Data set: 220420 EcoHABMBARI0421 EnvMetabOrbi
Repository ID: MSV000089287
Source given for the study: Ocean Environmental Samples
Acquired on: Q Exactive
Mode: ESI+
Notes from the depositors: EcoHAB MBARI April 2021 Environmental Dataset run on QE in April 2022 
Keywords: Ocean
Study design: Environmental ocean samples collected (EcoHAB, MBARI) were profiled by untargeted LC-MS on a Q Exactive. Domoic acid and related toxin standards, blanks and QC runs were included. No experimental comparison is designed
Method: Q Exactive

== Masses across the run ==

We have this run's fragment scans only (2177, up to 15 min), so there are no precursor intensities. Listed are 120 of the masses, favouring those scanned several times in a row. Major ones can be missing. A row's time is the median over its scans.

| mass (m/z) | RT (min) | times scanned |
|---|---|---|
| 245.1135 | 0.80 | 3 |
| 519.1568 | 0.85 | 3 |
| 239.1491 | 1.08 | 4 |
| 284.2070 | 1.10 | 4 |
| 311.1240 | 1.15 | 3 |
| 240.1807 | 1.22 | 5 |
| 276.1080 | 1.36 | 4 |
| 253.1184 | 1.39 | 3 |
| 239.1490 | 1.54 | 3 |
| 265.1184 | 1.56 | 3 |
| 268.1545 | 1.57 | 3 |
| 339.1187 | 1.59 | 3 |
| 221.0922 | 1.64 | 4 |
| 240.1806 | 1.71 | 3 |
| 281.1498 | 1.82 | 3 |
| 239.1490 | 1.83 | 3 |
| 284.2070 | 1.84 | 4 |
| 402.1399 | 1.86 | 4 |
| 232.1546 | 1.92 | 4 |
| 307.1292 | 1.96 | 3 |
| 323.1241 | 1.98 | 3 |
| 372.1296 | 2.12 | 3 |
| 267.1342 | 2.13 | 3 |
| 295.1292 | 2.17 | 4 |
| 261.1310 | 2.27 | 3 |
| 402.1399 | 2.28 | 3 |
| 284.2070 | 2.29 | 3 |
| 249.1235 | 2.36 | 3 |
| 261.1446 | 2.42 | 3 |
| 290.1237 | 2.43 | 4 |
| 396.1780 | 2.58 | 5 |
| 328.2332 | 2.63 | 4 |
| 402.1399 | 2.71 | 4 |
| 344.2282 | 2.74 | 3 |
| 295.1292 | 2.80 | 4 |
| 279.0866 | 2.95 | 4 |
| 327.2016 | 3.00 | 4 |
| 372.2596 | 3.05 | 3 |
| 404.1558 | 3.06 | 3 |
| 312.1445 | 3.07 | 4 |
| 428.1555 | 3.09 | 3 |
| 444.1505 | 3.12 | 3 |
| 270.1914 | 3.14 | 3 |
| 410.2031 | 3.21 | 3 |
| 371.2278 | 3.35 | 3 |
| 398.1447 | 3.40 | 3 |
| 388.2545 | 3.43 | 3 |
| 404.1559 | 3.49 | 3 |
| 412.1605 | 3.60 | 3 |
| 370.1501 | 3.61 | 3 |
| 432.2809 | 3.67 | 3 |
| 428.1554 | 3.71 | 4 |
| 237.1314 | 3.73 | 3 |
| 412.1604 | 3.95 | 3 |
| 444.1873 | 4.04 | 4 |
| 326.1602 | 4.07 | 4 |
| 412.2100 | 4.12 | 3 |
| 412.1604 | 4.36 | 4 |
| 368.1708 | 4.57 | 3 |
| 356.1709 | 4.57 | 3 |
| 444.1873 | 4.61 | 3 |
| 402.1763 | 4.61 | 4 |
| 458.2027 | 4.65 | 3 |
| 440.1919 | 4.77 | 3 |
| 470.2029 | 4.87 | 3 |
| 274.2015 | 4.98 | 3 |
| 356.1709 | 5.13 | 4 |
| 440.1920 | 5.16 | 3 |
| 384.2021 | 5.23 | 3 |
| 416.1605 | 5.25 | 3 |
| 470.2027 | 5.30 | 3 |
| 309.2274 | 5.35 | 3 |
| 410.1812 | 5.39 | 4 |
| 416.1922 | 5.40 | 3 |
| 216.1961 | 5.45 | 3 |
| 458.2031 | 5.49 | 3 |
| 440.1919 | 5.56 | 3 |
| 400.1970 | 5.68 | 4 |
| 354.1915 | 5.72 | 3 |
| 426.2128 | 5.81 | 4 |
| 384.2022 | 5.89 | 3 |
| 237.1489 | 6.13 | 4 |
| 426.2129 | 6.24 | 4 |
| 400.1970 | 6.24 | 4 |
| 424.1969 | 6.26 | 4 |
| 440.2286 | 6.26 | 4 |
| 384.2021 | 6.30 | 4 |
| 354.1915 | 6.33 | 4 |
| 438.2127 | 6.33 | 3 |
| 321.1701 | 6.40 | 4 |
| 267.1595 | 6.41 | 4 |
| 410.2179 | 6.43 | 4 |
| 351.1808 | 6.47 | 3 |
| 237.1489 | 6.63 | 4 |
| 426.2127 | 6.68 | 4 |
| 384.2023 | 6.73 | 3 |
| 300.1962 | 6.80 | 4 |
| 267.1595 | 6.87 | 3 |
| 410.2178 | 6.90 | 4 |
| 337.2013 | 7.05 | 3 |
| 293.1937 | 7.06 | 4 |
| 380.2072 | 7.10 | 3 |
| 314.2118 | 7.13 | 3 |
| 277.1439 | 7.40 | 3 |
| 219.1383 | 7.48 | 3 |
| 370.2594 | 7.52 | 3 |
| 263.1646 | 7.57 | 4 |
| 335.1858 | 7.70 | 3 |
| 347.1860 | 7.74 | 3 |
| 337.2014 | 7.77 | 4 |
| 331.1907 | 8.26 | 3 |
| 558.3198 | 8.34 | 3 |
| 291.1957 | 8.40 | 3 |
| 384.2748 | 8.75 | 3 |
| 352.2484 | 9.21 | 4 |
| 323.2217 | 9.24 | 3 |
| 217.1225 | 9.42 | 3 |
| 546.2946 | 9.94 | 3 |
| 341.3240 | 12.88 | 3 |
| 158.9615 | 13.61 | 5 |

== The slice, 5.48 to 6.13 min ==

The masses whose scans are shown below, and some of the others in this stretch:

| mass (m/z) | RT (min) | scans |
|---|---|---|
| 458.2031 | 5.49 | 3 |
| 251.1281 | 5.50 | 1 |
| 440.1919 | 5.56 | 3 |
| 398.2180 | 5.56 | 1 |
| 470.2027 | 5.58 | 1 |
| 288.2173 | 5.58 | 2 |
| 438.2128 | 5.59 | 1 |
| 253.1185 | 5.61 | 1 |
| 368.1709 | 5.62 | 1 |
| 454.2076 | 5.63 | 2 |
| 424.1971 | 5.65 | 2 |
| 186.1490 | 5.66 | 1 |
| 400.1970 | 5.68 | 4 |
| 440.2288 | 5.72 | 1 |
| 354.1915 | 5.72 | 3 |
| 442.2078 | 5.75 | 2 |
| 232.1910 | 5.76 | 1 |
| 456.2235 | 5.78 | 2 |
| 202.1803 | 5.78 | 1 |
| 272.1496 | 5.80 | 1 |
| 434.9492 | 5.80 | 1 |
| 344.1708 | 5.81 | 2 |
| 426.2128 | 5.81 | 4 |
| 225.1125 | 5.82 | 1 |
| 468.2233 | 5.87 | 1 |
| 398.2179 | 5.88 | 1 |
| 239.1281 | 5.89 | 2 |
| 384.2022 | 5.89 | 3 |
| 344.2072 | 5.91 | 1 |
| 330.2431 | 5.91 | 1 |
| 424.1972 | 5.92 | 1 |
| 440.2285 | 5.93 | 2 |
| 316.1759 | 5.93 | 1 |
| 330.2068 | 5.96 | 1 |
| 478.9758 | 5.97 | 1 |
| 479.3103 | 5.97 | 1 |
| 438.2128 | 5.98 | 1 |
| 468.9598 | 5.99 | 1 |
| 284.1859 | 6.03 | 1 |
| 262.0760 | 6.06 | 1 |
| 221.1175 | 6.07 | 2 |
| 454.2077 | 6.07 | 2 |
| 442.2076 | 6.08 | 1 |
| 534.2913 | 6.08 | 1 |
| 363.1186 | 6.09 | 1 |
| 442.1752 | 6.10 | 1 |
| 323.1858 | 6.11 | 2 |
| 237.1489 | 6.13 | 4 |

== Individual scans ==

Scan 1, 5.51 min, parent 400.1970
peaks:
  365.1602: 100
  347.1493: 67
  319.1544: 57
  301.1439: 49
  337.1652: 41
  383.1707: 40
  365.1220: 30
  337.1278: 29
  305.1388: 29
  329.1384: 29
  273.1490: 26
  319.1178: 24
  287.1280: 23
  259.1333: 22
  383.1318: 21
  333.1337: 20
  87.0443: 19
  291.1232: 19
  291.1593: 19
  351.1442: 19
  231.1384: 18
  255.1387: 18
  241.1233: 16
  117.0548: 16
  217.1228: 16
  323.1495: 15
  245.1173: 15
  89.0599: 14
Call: Ion C19H30NO8+, likely [M+NH4]+ of C19H26O8; structure open. Confidence 0.96.
Fragment ions:
m/z 87.0443 C4H7O2+
m/z 89.0599 C4H9O2+
m/z 117.0548 C5H9O3+
m/z 217.1228 C14H17O2+
m/z 231.1384 C15H19O2+
m/z 241.1233 C16H17O2+
m/z 255.1387 C17H19O2+
m/z 259.1333 C16H19O3+
m/z 273.1490 C17H21O3+
m/z 287.1280 C17H19O4+
m/z 291.1232 C16H19O5+
m/z 291.1593 C17H23O4+
m/z 301.1439 C18H21O4+
m/z 305.1388 C17H21O5+
m/z 319.1178 C17H19O6+
m/z 319.1544 C18H23O5+
m/z 323.1495 C17H23O6+ (C2H7NO2 lost)
m/z 329.1384 C19H21O5+
m/z 333.1337 C18H21O6+
m/z 337.1278 C17H21O7+
m/z 337.1652 C18H25O6+ (CH5NO2 lost)
m/z 347.1493 C19H23O6+ (2 H2O + NH3 lost)
m/z 351.1442 C18H23O7+
m/z 365.1602 C19H25O7+ (H2O + NH3 lost)
m/z 383.1707 C19H27O8+ (NH3 lost)

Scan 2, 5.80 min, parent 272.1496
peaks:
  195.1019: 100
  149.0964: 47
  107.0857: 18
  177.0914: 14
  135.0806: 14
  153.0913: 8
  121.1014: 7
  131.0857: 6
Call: Ion C13H22NO5+, likely [M+NH4]+ of C13H18O5; structure open. Confidence 0.99.
Fragment ions:
m/z 107.0857 C8H11+
m/z 121.1014 C9H13+
m/z 131.0857 C10H11+
m/z 135.0806 C9H11O+
m/z 149.0964 C10H13O+
m/z 153.0913 C9H13O2+
m/z 177.0914 C11H13O2+
m/z 195.1019 C11H15O3+ (C2H7NO2 lost)

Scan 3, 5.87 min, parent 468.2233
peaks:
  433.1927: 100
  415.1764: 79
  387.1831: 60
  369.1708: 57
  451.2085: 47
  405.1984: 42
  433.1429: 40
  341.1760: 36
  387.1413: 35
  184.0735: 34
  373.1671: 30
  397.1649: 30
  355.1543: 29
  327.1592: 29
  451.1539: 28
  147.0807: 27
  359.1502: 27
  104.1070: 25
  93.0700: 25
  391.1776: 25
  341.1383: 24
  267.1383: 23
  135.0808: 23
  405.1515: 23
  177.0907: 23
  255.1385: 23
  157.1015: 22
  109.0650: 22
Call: Small ions: 157.1015 C12H13+, 135.0808 C9H11O+, 109.0650 C7H9O+, 104.1070 C5H14NO+, 93.0700 C7H9+. Often a marker: 104.1070 (choline); isomers are possible.

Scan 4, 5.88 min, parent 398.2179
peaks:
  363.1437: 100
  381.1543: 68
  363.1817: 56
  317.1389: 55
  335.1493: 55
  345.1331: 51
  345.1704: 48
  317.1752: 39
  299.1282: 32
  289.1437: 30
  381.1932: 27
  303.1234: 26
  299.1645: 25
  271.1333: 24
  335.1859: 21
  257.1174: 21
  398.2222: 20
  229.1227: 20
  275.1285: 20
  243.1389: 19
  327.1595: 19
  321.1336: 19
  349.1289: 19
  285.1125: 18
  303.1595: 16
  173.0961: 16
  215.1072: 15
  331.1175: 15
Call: Ion C20H32NO7+, likely [M+NH4]+ of C20H28O7; structure open. Confidence 0.97.
Fragment ions:
m/z 173.0961 C12H13O+
m/z 215.1072 C14H15O2+
m/z 271.1333 C17H19O3+
m/z 285.1125 C17H17O4+
m/z 289.1437 C17H21O4+
m/z 299.1282 C18H19O4+
m/z 299.1645 C19H23O3+
m/z 303.1234 C17H19O5+
m/z 303.1595 C18H23O4+
m/z 317.1389 C18H21O5+
m/z 317.1752 C19H25O4+
m/z 321.1336 C17H21O6+
m/z 327.1595 C20H23O4+
m/z 335.1493 C18H23O6+
m/z 335.1859 C19H27O5+ (CH5NO2 lost)
m/z 345.1704 C20H25O5+ (2 H2O + NH3 lost)
m/z 363.1817 C20H27O6+ (H2O + NH3 lost)
m/z 398.2222 C20H32NO7+ (precursor)

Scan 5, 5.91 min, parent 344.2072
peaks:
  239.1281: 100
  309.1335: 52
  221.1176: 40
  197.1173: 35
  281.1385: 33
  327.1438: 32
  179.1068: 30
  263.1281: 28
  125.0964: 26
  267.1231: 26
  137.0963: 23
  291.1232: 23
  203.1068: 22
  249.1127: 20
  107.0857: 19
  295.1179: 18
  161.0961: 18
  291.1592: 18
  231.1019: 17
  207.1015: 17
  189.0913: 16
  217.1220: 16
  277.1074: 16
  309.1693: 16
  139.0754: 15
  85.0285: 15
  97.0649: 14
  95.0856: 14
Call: Ion C17H30NO6+, likely [M+NH4]+ of C17H26O6; structure open. Confidence 0.82.
Fragment ions:
m/z 85.0285 C4H5O2+
m/z 95.0856 C7H11+
m/z 97.0649 C6H9O+
m/z 107.0857 C8H11+
m/z 125.0964 C8H13O+
m/z 137.0963 C9H13O+
m/z 139.0754 C8H11O2+
m/z 161.0961 C11H13O+
m/z 179.1068 C11H15O2+
m/z 189.0913 C12H13O2+
m/z 197.1173 C11H17O3+
m/z 217.1220 C14H17O2+
m/z 231.1019 C14H15O3+
m/z 239.1281 C13H19O4+
m/z 249.1127 C14H17O4+
m/z 263.1281 C15H19O4+
m/z 267.1231 C14H19O5+
m/z 281.1385 C15H21O5+
m/z 291.1592 C17H23O4+ (2 H2O + NH3 lost)
m/z 309.1693 C17H25O5+ (H2O + NH3 lost)

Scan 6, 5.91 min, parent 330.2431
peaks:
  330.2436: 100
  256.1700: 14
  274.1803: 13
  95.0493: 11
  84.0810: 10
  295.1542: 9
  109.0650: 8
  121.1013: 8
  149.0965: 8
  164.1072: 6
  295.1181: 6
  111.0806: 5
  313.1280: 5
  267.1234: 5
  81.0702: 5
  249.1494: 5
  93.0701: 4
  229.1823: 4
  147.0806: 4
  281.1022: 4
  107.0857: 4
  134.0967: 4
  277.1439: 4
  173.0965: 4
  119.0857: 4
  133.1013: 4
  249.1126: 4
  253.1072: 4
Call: Precursor loses C4H8 to 274.1803. Tentative formulas, best first: C21H32NO2+, score 0.55. Top candidate: [M+H]+ of C21H31NO2. Under C21H32NO2+: fragments: 274.1803 C17H24NO2+, 256.1700 C17H22NO+, 173.0965 C12H13O+, 164.1072 C10H14NO+, 149.0965 C10H13O+, 147.0806 C10H11O+, 134.0967 C9H12N+, 133.1013 C10H13+, 121.1013 C9H13+, 119.0857 C9H11+, 111.0806 C7H11O+, 109.0650 C7H9O+, 107.0857 C8H11+, 95.0493 C6H7O+, 93.0701 C7H9+, 84.0810 C5H10N+, 81.0702 C6H9+.

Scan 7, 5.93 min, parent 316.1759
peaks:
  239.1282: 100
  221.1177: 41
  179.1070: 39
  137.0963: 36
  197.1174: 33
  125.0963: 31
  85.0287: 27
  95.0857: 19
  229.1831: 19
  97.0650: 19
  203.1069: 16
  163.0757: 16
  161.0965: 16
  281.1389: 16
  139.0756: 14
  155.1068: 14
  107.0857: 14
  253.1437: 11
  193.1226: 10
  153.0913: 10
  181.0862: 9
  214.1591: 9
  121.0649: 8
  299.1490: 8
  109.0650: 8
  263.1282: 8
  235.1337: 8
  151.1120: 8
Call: Ion C15H26NO6+, likely [M+NH4]+ of C15H22O6; structure open. Confidence 0.99.
Fragment ions:
m/z 85.0287 C4H5O2+
m/z 95.0857 C7H11+
m/z 97.0650 C6H9O+
m/z 107.0857 C8H11+
m/z 109.0650 C7H9O+
m/z 121.0649 C8H9O+
m/z 125.0963 C8H13O+
m/z 137.0963 C9H13O+
m/z 139.0756 C8H11O2+
m/z 151.1120 C10H15O+
m/z 153.0913 C9H13O2+
m/z 155.1068 C9H15O2+
m/z 161.0965 C11H13O+
m/z 163.0757 C10H11O2+
m/z 179.1070 C11H15O2+
m/z 181.0862 C10H13O3+
m/z 193.1226 C12H17O2+
m/z 197.1174 C11H17O3+
m/z 203.1069 C13H15O2+
m/z 221.1177 C13H17O3+
m/z 235.1337 C14H19O3+
m/z 239.1282 C13H19O4+ (C2H7NO2 lost)
m/z 253.1437 C14H21O4+ (CH5NO2 lost)
m/z 263.1282 C15H19O4+ (2 H2O + NH3 lost)
m/z 281.1389 C15H21O5+ (H2O + NH3 lost)
m/z 299.1490 C15H23O6+ (NH3 lost)

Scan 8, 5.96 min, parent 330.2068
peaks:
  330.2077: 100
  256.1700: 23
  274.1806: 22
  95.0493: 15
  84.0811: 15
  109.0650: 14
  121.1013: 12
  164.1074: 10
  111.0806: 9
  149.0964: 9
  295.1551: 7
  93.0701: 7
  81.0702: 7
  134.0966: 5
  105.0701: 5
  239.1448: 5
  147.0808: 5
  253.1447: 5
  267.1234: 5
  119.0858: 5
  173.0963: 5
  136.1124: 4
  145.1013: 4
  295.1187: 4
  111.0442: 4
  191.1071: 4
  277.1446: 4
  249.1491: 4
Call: Best ion formula, uncertain: C20H28NO3+. Confidence 0.77.
Fragment ions:
m/z 81.0702 C6H9+
m/z 84.0811 C5H10N+
m/z 93.0701 C7H9+
m/z 95.0493 C6H7O+
m/z 105.0701 C8H9+
m/z 109.0650 C7H9O+
m/z 111.0442 C6H7O2+
m/z 111.0806 C7H11O+
m/z 119.0858 C9H11+
m/z 121.1013 C9H13+
m/z 134.0966 C9H12N+
m/z 136.1124 C9H14N+
m/z 145.1013 C11H13+
m/z 147.0808 C10H11O+
m/z 149.0964 C10H13O+
m/z 164.1074 C10H14NO+
m/z 173.0963 C12H13O+
m/z 191.1071 C12H15O2+
m/z 249.1491 C15H21O3+ (C5H7N lost)
m/z 256.1700 C17H22NO+ (C3H6O2 lost)
m/z 274.1806 C17H24NO2+ (C3H4O lost)
m/z 330.2077 C20H28NO3+ (precursor)

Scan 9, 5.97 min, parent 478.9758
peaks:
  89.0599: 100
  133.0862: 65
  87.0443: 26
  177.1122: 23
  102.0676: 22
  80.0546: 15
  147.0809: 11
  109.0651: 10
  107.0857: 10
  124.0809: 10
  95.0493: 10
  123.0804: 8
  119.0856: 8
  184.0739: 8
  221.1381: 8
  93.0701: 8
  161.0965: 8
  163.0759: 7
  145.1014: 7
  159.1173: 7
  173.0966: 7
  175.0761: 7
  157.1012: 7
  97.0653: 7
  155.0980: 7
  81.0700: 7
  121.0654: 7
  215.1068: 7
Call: Small ions: 159.1173 C12H15+, 157.1012 C12H13+, 145.1014 C11H13+, 133.0862 C6H13O3+, 123.0804 C8H11O+, 121.0654 C8H9O+, 119.0856 C9H11+, 109.0651 C7H9O+, 107.0857 C8H11+, 97.0653 C6H9O+, 95.0493 C6H7O+, 93.0701 C7H9+, 89.0599 C4H9O2+, 87.0443 C4H7O2+, 81.0700 C6H9+. Often a marker: 133.0862 (polyethylene glycol unit), 89.0599 (polyethylene glycol unit); isomers are possible.

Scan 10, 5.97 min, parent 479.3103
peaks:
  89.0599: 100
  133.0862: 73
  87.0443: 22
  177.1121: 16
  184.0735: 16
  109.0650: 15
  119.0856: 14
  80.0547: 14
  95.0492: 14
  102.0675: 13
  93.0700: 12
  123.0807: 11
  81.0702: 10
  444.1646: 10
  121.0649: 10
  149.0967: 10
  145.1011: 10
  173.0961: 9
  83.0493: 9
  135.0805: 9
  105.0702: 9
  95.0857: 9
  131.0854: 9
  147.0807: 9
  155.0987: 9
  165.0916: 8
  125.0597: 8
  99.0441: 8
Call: Small ions: 165.0916 C10H13O2+, 149.0967 C10H13O+, 145.1011 C11H13+, 135.0805 C9H11O+, 133.0862 C6H13O3+, 131.0854 C10H11+, 125.0597 C7H9O2+, 123.0807 C8H11O+, 121.0649 C8H9O+, 119.0856 C9H11+, 109.0650 C7H9O+, 105.0702 C8H9+, 99.0441 C5H7O2+, 95.0857 C7H11+, 95.0492 C6H7O+, 93.0700 C7H9+, 89.0599 C4H9O2+, 87.0443 C4H7O2+, 83.0493 C5H7O+, 81.0702 C6H9+. Often a marker: 133.0862 (polyethylene glycol unit), 89.0599 (polyethylene glycol unit); isomers are possible.

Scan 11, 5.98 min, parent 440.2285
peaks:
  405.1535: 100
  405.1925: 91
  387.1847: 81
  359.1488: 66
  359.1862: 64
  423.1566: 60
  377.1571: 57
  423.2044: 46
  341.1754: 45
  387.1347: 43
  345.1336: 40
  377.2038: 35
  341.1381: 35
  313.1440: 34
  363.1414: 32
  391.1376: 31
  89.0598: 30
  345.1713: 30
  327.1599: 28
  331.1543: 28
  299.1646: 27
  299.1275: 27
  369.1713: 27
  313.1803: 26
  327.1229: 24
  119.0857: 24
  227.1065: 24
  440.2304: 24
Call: Composition C22H34NO8+; not identified further. Confidence 0.99.
Fragment ions:
m/z 89.0598 C4H9O2+
m/z 119.0857 C9H11+
m/z 227.1065 C15H15O2+
m/z 299.1646 C19H23O3+
m/z 313.1440 C19H21O4+
m/z 313.1803 C20H25O3+
m/z 327.1229 C19H19O5+
m/z 327.1599 C20H23O4+
m/z 331.1543 C19H23O5+
m/z 341.1381 C20H21O5+
m/z 341.1754 C21H25O4+
m/z 345.1336 C19H21O6+
m/z 359.1488 C20H23O6+
m/z 359.1862 C21H27O5+
m/z 405.1925 C22H29O7+ (H2O + NH3 lost)
m/z 440.2304 C22H34NO8+ (precursor)

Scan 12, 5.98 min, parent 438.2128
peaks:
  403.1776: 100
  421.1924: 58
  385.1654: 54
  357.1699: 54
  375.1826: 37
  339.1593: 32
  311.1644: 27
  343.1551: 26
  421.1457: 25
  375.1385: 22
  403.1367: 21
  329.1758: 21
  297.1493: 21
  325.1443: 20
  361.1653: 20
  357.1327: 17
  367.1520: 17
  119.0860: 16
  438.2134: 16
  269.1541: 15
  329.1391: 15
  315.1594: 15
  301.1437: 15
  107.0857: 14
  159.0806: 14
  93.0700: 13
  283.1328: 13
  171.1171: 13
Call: Ion C22H32NO8+, likely [M+NH4]+ of C22H28O8; structure open. Confidence 0.94.
Fragment ions:
m/z 93.0700 C7H9+
m/z 107.0857 C8H11+
m/z 119.0860 C9H11+
m/z 159.0806 C11H11O+
m/z 171.1171 C13H15+
m/z 269.1541 C18H21O2+
m/z 297.1493 C19H21O3+
m/z 301.1437 C18H21O4+
m/z 311.1644 C20H23O3+
m/z 315.1594 C19H23O4+
m/z 325.1443 C20H21O4+
m/z 329.1391 C19H21O5+
m/z 329.1758 C20H25O4+
m/z 339.1593 C21H23O4+
m/z 343.1551 C20H23O5+
m/z 357.1699 C21H25O5+
m/z 361.1653 C20H25O6+ (C2H7NO2 lost)
m/z 385.1654 C22H25O6+ (2 H2O + NH3 lost)
m/z 438.2134 C22H32NO8+ (precursor)

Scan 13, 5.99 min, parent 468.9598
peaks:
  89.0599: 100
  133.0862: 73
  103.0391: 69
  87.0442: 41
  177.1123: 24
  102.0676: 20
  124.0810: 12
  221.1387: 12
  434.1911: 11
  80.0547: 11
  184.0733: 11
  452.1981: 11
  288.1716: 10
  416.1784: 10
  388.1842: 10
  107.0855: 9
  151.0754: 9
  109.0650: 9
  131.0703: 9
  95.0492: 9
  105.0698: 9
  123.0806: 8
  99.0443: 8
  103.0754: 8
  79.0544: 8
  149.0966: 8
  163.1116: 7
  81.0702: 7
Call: Small ions: 163.1116 C11H15O+, 149.0966 C10H13O+, 133.0862 C6H13O3+, 131.0703 C6H11O3+, 123.0806 C8H11O+, 109.0650 C7H9O+, 107.0855 C8H11+, 105.0698 C8H9+, 103.0754 C5H11O2+, 103.0391 C4H7O3+, 99.0443 C5H7O2+, 95.0492 C6H7O+, 89.0599 C4H9O2+, 87.0442 C4H7O2+, 81.0702 C6H9+, 79.0544 C6H7+. Often a marker: 133.0862 (polyethylene glycol unit), 89.0599 (polyethylene glycol unit); isomers are possible.

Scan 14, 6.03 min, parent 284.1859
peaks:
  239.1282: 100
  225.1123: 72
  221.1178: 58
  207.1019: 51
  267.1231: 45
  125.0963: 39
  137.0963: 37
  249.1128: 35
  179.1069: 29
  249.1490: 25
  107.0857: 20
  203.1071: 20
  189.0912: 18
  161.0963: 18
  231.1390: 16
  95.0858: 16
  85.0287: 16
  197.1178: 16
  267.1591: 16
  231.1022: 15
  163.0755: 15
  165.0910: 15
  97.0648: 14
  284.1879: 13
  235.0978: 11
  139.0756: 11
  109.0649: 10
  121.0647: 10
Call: Ion C15H26NO4+, likely [M+NH4]+ of C15H22O4; structure open. This scan alone may not settle the call. Confidence 0.87.
Fragment ions:
m/z 85.0287 C4H5O2+
m/z 95.0858 C7H11+
m/z 97.0648 C6H9O+
m/z 107.0857 C8H11+
m/z 109.0649 C7H9O+
m/z 121.0647 C8H9O+
m/z 125.0963 C8H13O+
m/z 137.0963 C9H13O+
m/z 139.0756 C8H11O2+
m/z 165.0910 C10H13O2+
m/z 179.1069 C11H15O2+
m/z 189.0912 C12H13O2+
m/z 197.1178 C11H17O3+ (C4H9NO lost)
m/z 203.1071 C13H15O2+
m/z 207.1019 C12H15O3+
m/z 221.1178 C13H17O3+
m/z 225.1123 C12H17O4+ (C3H9N lost)
m/z 231.1390 C15H19O2+ (2 H2O + NH3 lost)
m/z 239.1282 C13H19O4+ (C2H7N lost)
m/z 249.1490 C15H21O3+ (H2O + NH3 lost)
m/z 267.1591 C15H23O4+ (NH3 lost)
m/z 284.1879 C15H26NO4+ (precursor)

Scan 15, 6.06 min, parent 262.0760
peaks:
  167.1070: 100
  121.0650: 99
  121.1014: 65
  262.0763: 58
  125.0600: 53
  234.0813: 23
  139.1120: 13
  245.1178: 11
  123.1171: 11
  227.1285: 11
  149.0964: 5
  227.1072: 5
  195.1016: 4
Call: Precursor loses CO to 234.0813. Small ions: 167.1070 C10H15O2+, 139.1120 C9H15O+, 125.0600 C7H9O2+, 123.1171 C9H15+, 121.1014 C9H13+, 121.0650 C8H9O+.

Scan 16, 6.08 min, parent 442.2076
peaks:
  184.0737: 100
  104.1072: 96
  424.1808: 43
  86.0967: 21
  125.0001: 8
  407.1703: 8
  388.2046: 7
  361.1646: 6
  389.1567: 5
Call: Small ions: 104.1072 C5H14NO+, 86.0967 C5H12N+. Often a marker: 104.1072 (choline); isomers are possible.

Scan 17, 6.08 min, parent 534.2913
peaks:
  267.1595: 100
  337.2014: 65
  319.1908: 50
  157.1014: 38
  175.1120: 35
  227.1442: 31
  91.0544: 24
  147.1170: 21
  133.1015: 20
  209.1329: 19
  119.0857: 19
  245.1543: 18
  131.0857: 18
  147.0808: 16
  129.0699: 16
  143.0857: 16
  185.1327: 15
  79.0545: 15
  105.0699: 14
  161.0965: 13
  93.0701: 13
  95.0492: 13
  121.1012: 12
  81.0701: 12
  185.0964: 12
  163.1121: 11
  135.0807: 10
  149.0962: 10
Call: Ion C25H44NO11+, likely [M+NH4]+ of C25H40O11; structure open. Confidence 0.99.
Fragment ions:
m/z 79.0545 C6H7+
m/z 81.0701 C6H9+
m/z 91.0544 C7H7+
m/z 93.0701 C7H9+
m/z 95.0492 C6H7O+
m/z 105.0699 C8H9+
m/z 119.0857 C9H11+
m/z 121.1012 C9H13+
m/z 129.0699 C10H9+
m/z 131.0857 C10H11+
m/z 133.1015 C10H13+
m/z 135.0807 C9H11O+
m/z 143.0857 C11H11+
m/z 147.0808 C10H11O+
m/z 147.1170 C11H15+
m/z 149.0962 C10H13O+
m/z 157.1014 C12H13+
m/z 161.0965 C11H13O+
m/z 163.1121 C11H15O+
m/z 175.1120 C12H15O+
m/z 185.0964 C13H13O+
m/z 185.1327 C14H17+
m/z 209.1329 C16H17+
m/z 227.1442 C16H19O+
m/z 245.1543 C16H21O2+
m/z 267.1595 C15H23O4+
m/z 337.2014 C19H29O5+

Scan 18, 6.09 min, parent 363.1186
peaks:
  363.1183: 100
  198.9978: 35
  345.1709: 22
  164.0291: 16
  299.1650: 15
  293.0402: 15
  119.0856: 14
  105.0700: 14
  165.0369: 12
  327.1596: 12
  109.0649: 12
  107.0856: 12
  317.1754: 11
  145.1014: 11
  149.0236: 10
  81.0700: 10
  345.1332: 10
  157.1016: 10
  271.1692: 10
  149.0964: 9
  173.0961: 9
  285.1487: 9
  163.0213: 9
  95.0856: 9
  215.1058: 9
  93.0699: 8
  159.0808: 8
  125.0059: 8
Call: Reads as calcium adduct ion (CaC17H25NO3S+). Confidence 0.52.

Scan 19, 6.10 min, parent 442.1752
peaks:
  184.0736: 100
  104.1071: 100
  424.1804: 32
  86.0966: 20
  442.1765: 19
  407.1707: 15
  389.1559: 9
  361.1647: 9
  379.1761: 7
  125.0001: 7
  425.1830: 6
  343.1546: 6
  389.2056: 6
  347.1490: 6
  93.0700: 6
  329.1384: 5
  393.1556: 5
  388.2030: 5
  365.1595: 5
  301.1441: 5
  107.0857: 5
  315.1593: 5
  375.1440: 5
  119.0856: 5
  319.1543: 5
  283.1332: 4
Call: Small ions: 104.1071 C5H14NO+, 93.0700 C7H9+, 86.0966 C5H12N+. Often a marker: 104.1071 (choline); isomers are possible.

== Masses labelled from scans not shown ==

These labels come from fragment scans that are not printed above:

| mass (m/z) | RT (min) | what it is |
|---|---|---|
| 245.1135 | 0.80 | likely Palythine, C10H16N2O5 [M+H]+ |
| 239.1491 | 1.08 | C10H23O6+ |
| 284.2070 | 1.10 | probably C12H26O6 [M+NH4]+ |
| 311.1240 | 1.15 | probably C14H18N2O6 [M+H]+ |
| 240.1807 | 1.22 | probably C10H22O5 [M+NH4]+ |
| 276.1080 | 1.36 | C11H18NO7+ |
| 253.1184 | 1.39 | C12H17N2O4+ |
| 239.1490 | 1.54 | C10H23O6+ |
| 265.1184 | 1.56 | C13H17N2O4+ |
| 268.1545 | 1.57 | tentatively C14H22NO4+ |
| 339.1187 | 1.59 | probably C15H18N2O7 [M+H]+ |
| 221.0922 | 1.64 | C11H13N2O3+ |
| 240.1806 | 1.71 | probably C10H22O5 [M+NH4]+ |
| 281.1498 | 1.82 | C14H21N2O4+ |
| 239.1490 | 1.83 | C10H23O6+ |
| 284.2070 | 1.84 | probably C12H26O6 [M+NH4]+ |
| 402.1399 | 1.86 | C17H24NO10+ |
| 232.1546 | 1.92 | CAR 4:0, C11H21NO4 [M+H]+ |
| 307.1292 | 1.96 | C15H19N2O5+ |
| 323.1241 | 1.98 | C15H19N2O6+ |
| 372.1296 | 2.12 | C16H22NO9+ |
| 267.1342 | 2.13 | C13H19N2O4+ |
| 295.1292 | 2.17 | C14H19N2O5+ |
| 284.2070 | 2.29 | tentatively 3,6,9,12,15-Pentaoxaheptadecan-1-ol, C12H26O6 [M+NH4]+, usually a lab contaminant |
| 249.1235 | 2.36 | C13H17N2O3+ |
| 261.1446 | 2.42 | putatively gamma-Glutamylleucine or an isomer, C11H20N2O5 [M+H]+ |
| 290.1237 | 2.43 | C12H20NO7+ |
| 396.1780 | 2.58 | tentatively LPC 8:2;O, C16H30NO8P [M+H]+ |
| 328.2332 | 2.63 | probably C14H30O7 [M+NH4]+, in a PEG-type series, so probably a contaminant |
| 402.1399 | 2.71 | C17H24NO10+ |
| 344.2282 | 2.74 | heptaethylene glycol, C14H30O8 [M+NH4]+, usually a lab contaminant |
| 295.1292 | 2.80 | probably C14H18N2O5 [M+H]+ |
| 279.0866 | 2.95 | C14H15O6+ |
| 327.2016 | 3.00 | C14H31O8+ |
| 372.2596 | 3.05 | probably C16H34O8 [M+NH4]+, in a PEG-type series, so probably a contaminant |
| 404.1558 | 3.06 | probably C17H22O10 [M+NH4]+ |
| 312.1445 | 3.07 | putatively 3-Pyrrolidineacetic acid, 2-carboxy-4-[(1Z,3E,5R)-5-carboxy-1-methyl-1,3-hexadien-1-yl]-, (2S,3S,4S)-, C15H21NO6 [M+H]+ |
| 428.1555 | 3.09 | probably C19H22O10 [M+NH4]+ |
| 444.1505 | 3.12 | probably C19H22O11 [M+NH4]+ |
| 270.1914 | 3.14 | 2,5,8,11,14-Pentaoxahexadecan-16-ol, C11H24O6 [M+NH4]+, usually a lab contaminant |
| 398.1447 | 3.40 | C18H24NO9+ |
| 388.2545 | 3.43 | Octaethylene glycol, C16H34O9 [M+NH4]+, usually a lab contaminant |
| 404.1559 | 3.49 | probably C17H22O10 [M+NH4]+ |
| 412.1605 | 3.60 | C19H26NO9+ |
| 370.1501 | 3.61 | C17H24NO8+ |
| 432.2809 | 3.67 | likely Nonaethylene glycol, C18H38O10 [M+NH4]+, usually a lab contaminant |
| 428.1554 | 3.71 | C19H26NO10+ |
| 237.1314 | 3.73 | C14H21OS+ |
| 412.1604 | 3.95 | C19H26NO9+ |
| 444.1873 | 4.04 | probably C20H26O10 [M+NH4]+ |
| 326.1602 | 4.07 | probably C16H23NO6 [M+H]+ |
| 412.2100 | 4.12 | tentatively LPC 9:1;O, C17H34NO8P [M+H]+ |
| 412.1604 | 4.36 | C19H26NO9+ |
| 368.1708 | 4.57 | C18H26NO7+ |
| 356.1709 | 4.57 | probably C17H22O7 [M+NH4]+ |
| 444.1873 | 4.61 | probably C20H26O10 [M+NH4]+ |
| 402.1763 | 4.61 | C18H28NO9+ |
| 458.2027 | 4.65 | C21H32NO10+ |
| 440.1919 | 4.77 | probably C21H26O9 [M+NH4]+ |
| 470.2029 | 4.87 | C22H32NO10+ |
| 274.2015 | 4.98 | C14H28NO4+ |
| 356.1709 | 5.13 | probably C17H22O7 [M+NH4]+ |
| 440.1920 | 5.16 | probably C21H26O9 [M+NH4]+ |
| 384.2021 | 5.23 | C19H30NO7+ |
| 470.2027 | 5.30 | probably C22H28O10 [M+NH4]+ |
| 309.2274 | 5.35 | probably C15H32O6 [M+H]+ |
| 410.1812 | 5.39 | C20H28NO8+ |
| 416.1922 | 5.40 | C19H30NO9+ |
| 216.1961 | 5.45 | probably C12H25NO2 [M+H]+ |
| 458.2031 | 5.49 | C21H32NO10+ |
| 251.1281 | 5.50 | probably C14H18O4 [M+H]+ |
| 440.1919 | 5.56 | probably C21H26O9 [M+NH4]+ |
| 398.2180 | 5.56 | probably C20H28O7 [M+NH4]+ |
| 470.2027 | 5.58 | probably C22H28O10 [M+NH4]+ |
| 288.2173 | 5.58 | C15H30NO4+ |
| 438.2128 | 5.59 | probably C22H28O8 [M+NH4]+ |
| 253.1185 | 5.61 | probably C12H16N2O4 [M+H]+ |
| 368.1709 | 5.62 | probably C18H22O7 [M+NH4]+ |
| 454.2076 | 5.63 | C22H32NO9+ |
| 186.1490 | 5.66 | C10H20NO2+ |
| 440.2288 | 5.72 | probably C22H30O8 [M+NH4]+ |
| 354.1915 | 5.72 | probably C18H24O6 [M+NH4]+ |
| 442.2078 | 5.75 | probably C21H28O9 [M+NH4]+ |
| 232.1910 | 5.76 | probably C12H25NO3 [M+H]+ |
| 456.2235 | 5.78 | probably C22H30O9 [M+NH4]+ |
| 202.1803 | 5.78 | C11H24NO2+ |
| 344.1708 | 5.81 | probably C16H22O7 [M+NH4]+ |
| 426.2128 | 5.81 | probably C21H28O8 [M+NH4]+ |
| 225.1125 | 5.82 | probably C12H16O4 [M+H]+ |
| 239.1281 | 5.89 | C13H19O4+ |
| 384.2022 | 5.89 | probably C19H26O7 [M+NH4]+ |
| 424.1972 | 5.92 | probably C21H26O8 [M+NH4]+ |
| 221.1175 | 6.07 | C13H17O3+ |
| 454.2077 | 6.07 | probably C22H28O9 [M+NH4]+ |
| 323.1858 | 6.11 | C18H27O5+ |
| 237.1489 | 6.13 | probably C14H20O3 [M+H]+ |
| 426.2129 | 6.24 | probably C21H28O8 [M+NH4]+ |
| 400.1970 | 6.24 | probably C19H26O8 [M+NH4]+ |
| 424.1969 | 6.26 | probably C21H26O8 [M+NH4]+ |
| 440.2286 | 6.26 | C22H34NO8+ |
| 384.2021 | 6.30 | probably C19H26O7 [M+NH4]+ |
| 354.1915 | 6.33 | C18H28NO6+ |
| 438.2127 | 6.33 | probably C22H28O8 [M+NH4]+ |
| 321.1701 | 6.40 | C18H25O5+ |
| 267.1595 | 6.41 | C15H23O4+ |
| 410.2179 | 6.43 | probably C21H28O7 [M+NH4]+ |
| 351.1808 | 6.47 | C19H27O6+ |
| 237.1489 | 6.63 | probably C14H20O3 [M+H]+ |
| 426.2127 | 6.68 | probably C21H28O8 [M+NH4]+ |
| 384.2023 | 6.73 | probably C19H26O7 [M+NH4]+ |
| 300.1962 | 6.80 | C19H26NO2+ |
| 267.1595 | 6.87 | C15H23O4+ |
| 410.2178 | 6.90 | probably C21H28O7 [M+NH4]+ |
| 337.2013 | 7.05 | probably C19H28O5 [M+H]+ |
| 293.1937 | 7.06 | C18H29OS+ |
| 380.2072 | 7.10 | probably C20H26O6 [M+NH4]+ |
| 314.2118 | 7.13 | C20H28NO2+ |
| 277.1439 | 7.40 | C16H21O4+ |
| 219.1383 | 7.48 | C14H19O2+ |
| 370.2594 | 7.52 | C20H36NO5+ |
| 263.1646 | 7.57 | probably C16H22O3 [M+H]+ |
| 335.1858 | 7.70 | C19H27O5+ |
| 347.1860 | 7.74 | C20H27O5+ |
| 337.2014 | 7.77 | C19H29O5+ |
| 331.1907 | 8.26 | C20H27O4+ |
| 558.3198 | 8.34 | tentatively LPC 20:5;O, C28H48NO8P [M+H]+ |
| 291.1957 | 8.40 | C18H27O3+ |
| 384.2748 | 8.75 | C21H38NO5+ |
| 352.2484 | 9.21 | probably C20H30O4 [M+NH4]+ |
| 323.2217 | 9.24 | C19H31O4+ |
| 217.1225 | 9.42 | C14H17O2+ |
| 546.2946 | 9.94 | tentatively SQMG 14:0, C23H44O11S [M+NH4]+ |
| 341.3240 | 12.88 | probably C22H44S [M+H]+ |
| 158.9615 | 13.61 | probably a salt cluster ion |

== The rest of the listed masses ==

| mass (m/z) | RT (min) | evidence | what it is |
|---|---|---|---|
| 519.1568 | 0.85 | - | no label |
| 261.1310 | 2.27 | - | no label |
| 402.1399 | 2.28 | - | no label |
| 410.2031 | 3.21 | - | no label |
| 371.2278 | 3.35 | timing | probably [M+H]+ of the molecule that gives 388.2545 (Octaethylene glycol), usually a lab contaminant |
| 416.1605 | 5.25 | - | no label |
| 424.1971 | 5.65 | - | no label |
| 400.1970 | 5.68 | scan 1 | probably C19H26O8 [M+NH4]+ |
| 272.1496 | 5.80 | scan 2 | probably C13H18O5 [M+NH4]+ |
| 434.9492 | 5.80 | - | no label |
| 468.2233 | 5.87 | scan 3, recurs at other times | no label (perhaps background, or a peak's tail) |
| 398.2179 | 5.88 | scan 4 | probably C20H28O7 [M+NH4]+ |
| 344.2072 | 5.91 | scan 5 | probably C17H26O6 [M+NH4]+ |
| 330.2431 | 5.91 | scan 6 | no label |
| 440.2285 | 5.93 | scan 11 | C22H34NO8+ |
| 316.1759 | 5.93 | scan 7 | probably C15H22O6 [M+NH4]+ |
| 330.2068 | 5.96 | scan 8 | tentatively C20H28NO3+ |
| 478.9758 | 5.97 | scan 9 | no label |
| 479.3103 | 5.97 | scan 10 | no label |
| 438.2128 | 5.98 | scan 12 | probably C22H28O8 [M+NH4]+ |
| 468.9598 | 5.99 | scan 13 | no label |
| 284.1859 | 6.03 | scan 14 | probably C15H22O4 [M+NH4]+ |
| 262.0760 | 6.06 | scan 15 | no label |
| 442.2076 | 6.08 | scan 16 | no label |
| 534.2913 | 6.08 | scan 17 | probably C25H40O11 [M+NH4]+ |
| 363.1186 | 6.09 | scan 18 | probably a calcium adduct ion |
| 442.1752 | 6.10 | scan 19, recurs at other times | no label (perhaps background, or a peak's tail) |

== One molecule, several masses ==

- At 3.43 min, 2 masses probably come from one molecule, Octaethylene glycol (C16H34O9), usually a lab contaminant: 388.2545 [M+NH4]+ and 371.2278 [M+H]+.